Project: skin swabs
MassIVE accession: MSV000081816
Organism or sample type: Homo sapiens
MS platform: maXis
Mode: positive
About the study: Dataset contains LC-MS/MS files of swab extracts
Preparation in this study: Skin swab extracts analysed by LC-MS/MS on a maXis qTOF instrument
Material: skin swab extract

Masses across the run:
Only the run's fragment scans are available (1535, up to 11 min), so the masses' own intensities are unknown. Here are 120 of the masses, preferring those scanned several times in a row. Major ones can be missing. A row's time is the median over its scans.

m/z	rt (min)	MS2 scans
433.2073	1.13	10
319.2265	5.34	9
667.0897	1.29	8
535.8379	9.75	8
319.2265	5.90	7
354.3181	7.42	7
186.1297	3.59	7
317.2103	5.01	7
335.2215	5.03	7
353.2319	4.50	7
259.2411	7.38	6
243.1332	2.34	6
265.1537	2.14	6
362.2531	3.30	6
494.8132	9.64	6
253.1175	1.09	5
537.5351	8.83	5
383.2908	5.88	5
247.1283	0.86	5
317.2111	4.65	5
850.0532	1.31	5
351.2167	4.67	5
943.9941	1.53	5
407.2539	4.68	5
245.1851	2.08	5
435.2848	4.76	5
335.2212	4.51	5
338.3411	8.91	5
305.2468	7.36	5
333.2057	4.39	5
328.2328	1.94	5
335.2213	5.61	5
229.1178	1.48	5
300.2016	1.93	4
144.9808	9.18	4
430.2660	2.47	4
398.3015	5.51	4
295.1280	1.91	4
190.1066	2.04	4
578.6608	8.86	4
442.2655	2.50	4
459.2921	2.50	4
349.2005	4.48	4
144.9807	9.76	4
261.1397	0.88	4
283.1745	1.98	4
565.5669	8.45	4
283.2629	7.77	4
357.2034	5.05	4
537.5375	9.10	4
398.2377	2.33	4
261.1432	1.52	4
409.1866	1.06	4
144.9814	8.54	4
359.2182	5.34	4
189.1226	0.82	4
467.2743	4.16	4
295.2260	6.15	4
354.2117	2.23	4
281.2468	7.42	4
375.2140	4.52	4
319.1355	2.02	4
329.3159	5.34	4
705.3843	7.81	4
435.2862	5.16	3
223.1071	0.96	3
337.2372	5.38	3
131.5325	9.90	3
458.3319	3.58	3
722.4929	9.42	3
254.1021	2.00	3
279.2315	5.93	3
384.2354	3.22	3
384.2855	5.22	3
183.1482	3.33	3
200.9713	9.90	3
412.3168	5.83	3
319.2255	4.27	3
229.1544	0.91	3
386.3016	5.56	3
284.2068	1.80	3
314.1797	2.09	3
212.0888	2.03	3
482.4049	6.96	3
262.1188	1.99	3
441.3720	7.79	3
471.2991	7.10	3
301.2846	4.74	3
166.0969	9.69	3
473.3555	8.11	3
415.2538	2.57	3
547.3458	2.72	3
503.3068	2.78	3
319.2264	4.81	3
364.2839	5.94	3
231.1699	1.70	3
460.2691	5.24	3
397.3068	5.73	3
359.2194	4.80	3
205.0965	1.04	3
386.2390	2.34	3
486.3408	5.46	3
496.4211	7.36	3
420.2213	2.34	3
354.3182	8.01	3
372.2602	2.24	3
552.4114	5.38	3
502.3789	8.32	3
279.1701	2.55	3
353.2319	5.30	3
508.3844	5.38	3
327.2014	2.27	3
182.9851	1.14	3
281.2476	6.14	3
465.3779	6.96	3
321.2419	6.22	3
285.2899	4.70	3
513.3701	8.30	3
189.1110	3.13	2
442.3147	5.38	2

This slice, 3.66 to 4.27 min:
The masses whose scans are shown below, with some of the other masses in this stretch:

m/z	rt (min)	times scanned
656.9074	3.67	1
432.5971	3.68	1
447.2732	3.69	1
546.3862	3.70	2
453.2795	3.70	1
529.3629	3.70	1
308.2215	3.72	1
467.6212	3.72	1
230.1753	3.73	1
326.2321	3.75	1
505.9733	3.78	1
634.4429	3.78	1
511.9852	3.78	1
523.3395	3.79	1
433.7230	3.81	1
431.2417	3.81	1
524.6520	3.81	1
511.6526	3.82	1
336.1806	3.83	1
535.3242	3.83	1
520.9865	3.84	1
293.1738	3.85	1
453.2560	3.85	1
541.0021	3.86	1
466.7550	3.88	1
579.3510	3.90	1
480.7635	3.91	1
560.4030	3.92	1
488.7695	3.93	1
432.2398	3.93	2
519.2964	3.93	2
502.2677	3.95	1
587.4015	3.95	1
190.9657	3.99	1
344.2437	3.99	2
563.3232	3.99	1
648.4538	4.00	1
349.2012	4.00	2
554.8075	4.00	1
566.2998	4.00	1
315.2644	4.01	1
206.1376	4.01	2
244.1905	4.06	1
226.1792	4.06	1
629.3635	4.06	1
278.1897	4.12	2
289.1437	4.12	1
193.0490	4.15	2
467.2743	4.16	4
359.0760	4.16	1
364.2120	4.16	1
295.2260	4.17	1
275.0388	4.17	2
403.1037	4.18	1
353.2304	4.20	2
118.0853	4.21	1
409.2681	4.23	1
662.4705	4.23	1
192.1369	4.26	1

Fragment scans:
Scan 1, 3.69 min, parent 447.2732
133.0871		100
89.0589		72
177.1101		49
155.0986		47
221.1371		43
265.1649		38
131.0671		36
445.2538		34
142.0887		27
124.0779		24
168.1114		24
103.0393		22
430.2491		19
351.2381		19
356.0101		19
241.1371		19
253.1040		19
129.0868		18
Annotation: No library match. No confident formula. Neutral losses: NH3 to 430.2491. Fragments with one fitting formula: 89.0589 C4H9O2+.

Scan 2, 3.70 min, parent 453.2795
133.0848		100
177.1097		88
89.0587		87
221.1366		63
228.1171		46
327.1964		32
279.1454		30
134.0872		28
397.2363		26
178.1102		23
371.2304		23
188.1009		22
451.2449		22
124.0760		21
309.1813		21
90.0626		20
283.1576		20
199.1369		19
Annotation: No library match. No confident formula. Fragments with one fitting formula: 89.0587 C4H9O2+.

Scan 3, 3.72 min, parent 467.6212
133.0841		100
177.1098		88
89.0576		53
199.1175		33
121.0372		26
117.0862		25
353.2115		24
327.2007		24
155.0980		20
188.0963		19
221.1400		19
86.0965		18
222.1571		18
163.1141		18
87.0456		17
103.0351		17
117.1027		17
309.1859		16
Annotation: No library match. No confident formula. Fragments with one fitting formula: 117.1027 C5H13N2O+, 87.0456 C4H7O2+, 86.0965 C5H12N+.

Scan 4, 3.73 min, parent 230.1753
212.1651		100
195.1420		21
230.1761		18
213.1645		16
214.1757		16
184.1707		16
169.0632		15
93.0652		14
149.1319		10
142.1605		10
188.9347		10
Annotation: Likely formula C12H23NO3 ([M+H]+, ion C12H24NO3+). Confidence 0.95.
Annotated peaks:
m/z 230.1761 C12H24NO3+ precursor
m/z 212.1651 C12H22NO2+ (loss of H2O)
m/z 184.1707 C11H22NO+ (loss of CH2O2)
m/z 149.1319 C11H17+
m/z 142.1605 C9H20N+ (loss of C3H4O3)

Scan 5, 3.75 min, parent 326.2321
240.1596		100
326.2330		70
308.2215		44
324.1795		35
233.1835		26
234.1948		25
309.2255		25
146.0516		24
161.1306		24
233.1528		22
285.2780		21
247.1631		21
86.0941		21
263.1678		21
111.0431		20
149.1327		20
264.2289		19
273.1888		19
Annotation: Tentative composition C18H32NO4+.

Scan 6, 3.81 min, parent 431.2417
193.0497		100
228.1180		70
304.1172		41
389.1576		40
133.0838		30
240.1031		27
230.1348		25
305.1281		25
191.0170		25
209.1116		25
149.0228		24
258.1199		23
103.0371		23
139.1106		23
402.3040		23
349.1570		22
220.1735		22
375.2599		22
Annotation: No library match. No confident formula. Fragments with one fitting formula: 103.0371 C4H7O3+.

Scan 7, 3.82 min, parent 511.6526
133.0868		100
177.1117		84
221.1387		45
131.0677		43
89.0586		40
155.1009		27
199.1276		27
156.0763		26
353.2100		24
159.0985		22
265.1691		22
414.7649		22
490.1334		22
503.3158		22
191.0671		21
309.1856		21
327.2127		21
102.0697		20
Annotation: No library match. No confident formula. Fragments with one fitting formula: 89.0586 C4H9O2+.

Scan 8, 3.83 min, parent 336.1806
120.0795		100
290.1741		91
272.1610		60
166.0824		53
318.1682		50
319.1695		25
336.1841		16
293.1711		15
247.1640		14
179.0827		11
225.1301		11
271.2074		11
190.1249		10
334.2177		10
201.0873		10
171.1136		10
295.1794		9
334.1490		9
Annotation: Likely formula C18H25NO5 ([M+H]+, ion C18H26NO5+). Confidence 0.79. Likely class: Carboxylic acids and derivatives.
Annotated peaks:
m/z 336.1841 C18H26NO5+ precursor
m/z 318.1682 C18H24NO4+ (loss of H2O)
m/z 293.1711 C17H25O4+ (loss of HNCO)
m/z 290.1741 C17H24NO3+ (loss of CH2O2)
m/z 120.0795 C8H10N+

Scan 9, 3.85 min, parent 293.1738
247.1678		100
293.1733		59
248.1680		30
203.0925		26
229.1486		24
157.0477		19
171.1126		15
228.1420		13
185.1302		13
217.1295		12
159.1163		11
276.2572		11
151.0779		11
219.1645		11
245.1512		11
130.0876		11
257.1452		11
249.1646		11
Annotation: Ion formula C17H25O4+; adduct and structure open. This scan alone may not settle the call.

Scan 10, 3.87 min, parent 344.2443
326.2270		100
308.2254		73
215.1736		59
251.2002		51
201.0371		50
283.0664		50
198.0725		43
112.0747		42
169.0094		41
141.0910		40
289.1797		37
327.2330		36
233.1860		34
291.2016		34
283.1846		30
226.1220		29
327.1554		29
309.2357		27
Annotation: Tentative composition C18H34NO5+. This scan alone may not settle the call. Much of the strong signal is not assigned to this ion.

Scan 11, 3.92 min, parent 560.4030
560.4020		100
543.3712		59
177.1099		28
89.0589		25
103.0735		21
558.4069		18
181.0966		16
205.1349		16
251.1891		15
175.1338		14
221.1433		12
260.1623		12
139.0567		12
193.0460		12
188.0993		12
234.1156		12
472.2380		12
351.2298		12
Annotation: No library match. No confident formula. Fragments with one fitting formula: 89.0589 C4H9O2+.

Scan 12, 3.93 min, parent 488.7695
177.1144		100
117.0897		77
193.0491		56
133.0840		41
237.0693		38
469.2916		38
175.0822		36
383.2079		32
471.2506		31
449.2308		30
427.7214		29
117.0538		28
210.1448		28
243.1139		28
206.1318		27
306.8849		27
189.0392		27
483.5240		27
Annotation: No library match. No confident formula. Fragments with one fitting formula: 117.0538 C5H9O3+.

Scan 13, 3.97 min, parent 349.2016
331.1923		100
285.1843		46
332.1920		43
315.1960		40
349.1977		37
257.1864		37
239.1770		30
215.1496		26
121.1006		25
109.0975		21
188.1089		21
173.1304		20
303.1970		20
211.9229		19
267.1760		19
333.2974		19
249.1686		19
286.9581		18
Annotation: Likely formula C20H28O5 ([M+H]+, ion C20H29O5+).

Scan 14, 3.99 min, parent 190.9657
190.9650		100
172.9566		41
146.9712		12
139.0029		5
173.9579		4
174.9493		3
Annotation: Likely formula C7H4Cl2O2 ([M+H]+, ion C7H5Cl2O2+). Confidence 0.99. Likely class: Benzene and substituted derivatives.
Annotated peaks:
m/z 190.9650 C7H5Cl2O2+ precursor
m/z 172.9566 C7H3Cl2O+ (loss of H2O)
Possible structures for C7H4Cl2O2 [M+H]+ (probability):
2,4-Dichlorobenzoic acid, O=C(O)c1ccc(Cl)cc1Cl, p=0.31
2,6-dichlorobenzoic acid, O=C(O)c1c(Cl)cccc1Cl, p=0.12
2,5-dichlorobenzoic acid, O=C(O)c1cc(Cl)ccc1Cl, p=0.05
other, p=0.52

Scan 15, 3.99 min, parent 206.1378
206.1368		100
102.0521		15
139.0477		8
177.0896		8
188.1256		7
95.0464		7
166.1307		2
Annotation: Ion formula C9H20NO4+; adduct and structure open. This scan alone may not settle the call.

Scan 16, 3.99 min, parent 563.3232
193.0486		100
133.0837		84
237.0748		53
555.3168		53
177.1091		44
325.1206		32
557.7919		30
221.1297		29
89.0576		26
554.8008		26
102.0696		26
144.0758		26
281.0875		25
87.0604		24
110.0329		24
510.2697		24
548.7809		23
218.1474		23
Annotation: Tentative composition C24H51O14+. This scan alone may not settle the call. Much of the strong signal is not assigned to this ion.

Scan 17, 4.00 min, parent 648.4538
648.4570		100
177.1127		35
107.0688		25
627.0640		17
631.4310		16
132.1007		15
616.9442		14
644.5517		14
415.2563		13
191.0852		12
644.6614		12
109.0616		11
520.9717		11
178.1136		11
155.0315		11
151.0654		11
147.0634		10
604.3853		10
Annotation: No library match. No confident formula. Neutral losses: NH3 to 631.4310. Fragments with one fitting formula: 107.0688 C4H11O3+.

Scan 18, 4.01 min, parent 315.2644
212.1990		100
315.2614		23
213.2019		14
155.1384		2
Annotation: Tentatively 2-[3-(decanoylamino)propyl-dimethylazaniumyl]acetate, CCCCCCCCCC(=O)NCCC[N+](C)(C)CC(=O)[O-] (C17H34N2O3, [M+H]+). Confidence 0.53.
Annotated peaks:
m/z 315.2614 C17H35N2O3+ precursor
m/z 212.1990 C13H26NO+ (loss of C4H9NO2)
Possible structures for C17H34N2O3 [M+H]+ (probability):
2-[3-(decanoylamino)propyl-dimethylazaniumyl]acetate, CCCCCCCCCC(=O)NCCC[N+](C)(C)CC(=O)[O-], p=0.53
other, p=0.47

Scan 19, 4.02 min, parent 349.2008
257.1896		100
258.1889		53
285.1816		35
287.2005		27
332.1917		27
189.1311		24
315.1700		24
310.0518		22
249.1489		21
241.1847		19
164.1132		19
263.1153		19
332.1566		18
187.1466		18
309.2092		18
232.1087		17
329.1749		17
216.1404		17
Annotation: Likely formula C20H28O5 ([M+H]+, ion C20H29O5+).

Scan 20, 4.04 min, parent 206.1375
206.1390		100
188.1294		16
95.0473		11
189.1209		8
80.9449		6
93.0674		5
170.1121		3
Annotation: Tentatively Dexpanthenol, CC(C)(CO)C(O)C(=O)NCCCO (C9H19NO4, [M+H]+). Confidence 0.53.
Annotated peaks:
m/z 206.1390 C9H20NO4+ precursor
m/z 188.1294 C9H18NO3+ (loss of H2O)
m/z 95.0473 C6H7O+
Possible structures for C9H19NO4 [M+H]+ (probability):
Dexpanthenol, CC(C)(CO)C(O)C(=O)NCCCO, p=0.53
other, p=0.47

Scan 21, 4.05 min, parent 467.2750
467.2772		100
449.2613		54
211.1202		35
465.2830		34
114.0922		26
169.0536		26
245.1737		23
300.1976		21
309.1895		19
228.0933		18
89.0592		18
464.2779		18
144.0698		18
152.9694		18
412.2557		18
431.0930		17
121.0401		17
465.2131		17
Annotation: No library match. No confident formula. Neutral losses: H2O to 449.2613. Fragments with one fitting formula: 89.0592 C4H9O2+.

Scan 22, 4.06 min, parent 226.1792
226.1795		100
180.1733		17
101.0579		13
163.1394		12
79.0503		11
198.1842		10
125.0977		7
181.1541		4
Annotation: Tentative composition C13H24NO2+. Confidence 0.52.
Annotated peaks:
m/z 226.1795 C13H24NO2+ precursor
m/z 198.1842 C12H24NO+ (loss of CO)
m/z 180.1733 C12H22N+ (loss of CH2O2)
m/z 125.0977 C8H13O+ (loss of C5H11NO)
m/z 101.0579 C5H9O2+ (loss of C8H15N)
Possible structures for C13H23NO2 [M+H]+ (probability):
CCCCC12CCCN1C(COC=O)CC2, p=0.12
other, p=0.88

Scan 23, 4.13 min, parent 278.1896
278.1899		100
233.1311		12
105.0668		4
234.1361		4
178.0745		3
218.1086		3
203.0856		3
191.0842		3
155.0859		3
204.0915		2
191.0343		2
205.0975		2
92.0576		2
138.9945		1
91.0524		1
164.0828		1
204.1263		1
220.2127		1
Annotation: Ion formula C20H24N+; adduct and structure open.

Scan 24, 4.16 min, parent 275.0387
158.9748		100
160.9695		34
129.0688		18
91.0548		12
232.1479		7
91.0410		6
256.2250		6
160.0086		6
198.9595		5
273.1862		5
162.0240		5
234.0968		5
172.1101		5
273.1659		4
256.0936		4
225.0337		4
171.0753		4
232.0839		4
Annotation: Ion formula C16H13Cl2+; adduct and structure open. This scan alone may not settle the call. Confidence 0.96.
Annotated peaks:
m/z 158.9748 C7H5Cl2+ (loss of C9H8)
m/z 129.0688 C10H9+ (loss of C6H4Cl2)
m/z 91.0548 C7H7+ (loss of C9H6Cl2)

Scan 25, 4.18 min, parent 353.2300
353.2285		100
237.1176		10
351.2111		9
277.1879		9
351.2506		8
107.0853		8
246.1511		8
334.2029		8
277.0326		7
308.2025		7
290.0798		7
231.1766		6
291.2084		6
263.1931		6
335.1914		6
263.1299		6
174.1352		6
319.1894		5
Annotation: Tentative composition C20H33O5+. This scan alone may not settle the call.

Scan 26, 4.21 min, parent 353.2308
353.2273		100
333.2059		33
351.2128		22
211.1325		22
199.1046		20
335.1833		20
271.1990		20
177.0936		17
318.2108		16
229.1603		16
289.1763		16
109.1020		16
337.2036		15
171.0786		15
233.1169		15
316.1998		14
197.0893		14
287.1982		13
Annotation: Tentative composition C20H33O5+.

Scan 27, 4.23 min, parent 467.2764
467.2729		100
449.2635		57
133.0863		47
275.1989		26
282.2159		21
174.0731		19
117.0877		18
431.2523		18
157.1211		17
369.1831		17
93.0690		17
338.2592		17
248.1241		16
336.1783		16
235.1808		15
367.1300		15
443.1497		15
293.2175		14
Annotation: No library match. No confident formula. Neutral losses: H2O to 449.2635, 2 H2O to 431.2523.

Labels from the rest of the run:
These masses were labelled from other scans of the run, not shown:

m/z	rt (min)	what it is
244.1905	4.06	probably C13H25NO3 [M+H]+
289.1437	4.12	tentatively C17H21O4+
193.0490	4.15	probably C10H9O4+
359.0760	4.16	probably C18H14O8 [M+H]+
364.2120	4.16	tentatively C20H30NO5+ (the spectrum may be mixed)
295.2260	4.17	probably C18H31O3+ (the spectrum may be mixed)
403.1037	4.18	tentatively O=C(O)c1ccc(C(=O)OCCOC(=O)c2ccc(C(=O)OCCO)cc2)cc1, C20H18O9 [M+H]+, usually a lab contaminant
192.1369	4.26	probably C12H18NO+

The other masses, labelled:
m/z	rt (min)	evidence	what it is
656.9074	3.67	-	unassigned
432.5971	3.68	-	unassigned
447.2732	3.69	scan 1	unassigned
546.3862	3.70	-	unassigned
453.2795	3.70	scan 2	unassigned
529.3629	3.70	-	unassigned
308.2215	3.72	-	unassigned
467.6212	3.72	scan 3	unassigned
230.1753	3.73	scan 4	probably C12H23NO3 [M+H]+
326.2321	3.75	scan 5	tentatively C18H32NO4+
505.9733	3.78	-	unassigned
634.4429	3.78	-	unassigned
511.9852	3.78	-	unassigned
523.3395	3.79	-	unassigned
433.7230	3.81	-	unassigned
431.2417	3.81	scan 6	unassigned
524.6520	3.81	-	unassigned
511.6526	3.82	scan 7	unassigned
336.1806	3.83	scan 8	probably C18H25NO5 [M+H]+
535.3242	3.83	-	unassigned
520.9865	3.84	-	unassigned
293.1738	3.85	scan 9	probably C17H25O4+
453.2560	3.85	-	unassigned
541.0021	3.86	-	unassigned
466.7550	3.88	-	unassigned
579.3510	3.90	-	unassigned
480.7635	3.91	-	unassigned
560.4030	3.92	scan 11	unassigned
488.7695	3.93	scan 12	unassigned
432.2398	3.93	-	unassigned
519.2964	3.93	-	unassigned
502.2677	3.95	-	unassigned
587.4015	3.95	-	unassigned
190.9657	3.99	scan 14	probably C7H4Cl2O2 [M+H]+
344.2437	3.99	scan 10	tentatively C18H34NO5+ (the spectrum may be mixed)
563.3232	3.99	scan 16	tentatively C24H51O14+ (the spectrum may be mixed)
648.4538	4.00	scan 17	unassigned
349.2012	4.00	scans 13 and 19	probably C20H28O5 [M+H]+
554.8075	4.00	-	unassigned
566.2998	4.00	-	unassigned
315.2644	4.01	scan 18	tentatively 2-[3-(decanoylamino)propyl-dimethylazaniumyl]acetate, C17H34N2O3 [M+H]+, usually a lab contaminant
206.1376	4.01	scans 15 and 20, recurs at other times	tentatively Dexpanthenol, C9H19NO4 [M+H]+ (perhaps background, or a peak's tail)
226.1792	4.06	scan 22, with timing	probably [M+H-H2O]+ of the molecule that gives 244.1905 (C13H25NO3)
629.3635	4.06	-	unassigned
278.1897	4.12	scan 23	probably C20H24N+
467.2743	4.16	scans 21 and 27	unassigned
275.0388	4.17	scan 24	probably C16H13Cl2+
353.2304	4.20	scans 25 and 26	tentatively C20H33O5+
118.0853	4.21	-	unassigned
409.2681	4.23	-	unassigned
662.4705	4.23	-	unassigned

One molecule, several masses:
- At 4.06 min, 2 masses probably come from one molecule, C13H25NO3: 244.1905 [M+H]+ and 226.1792 [M+H-H2O]+.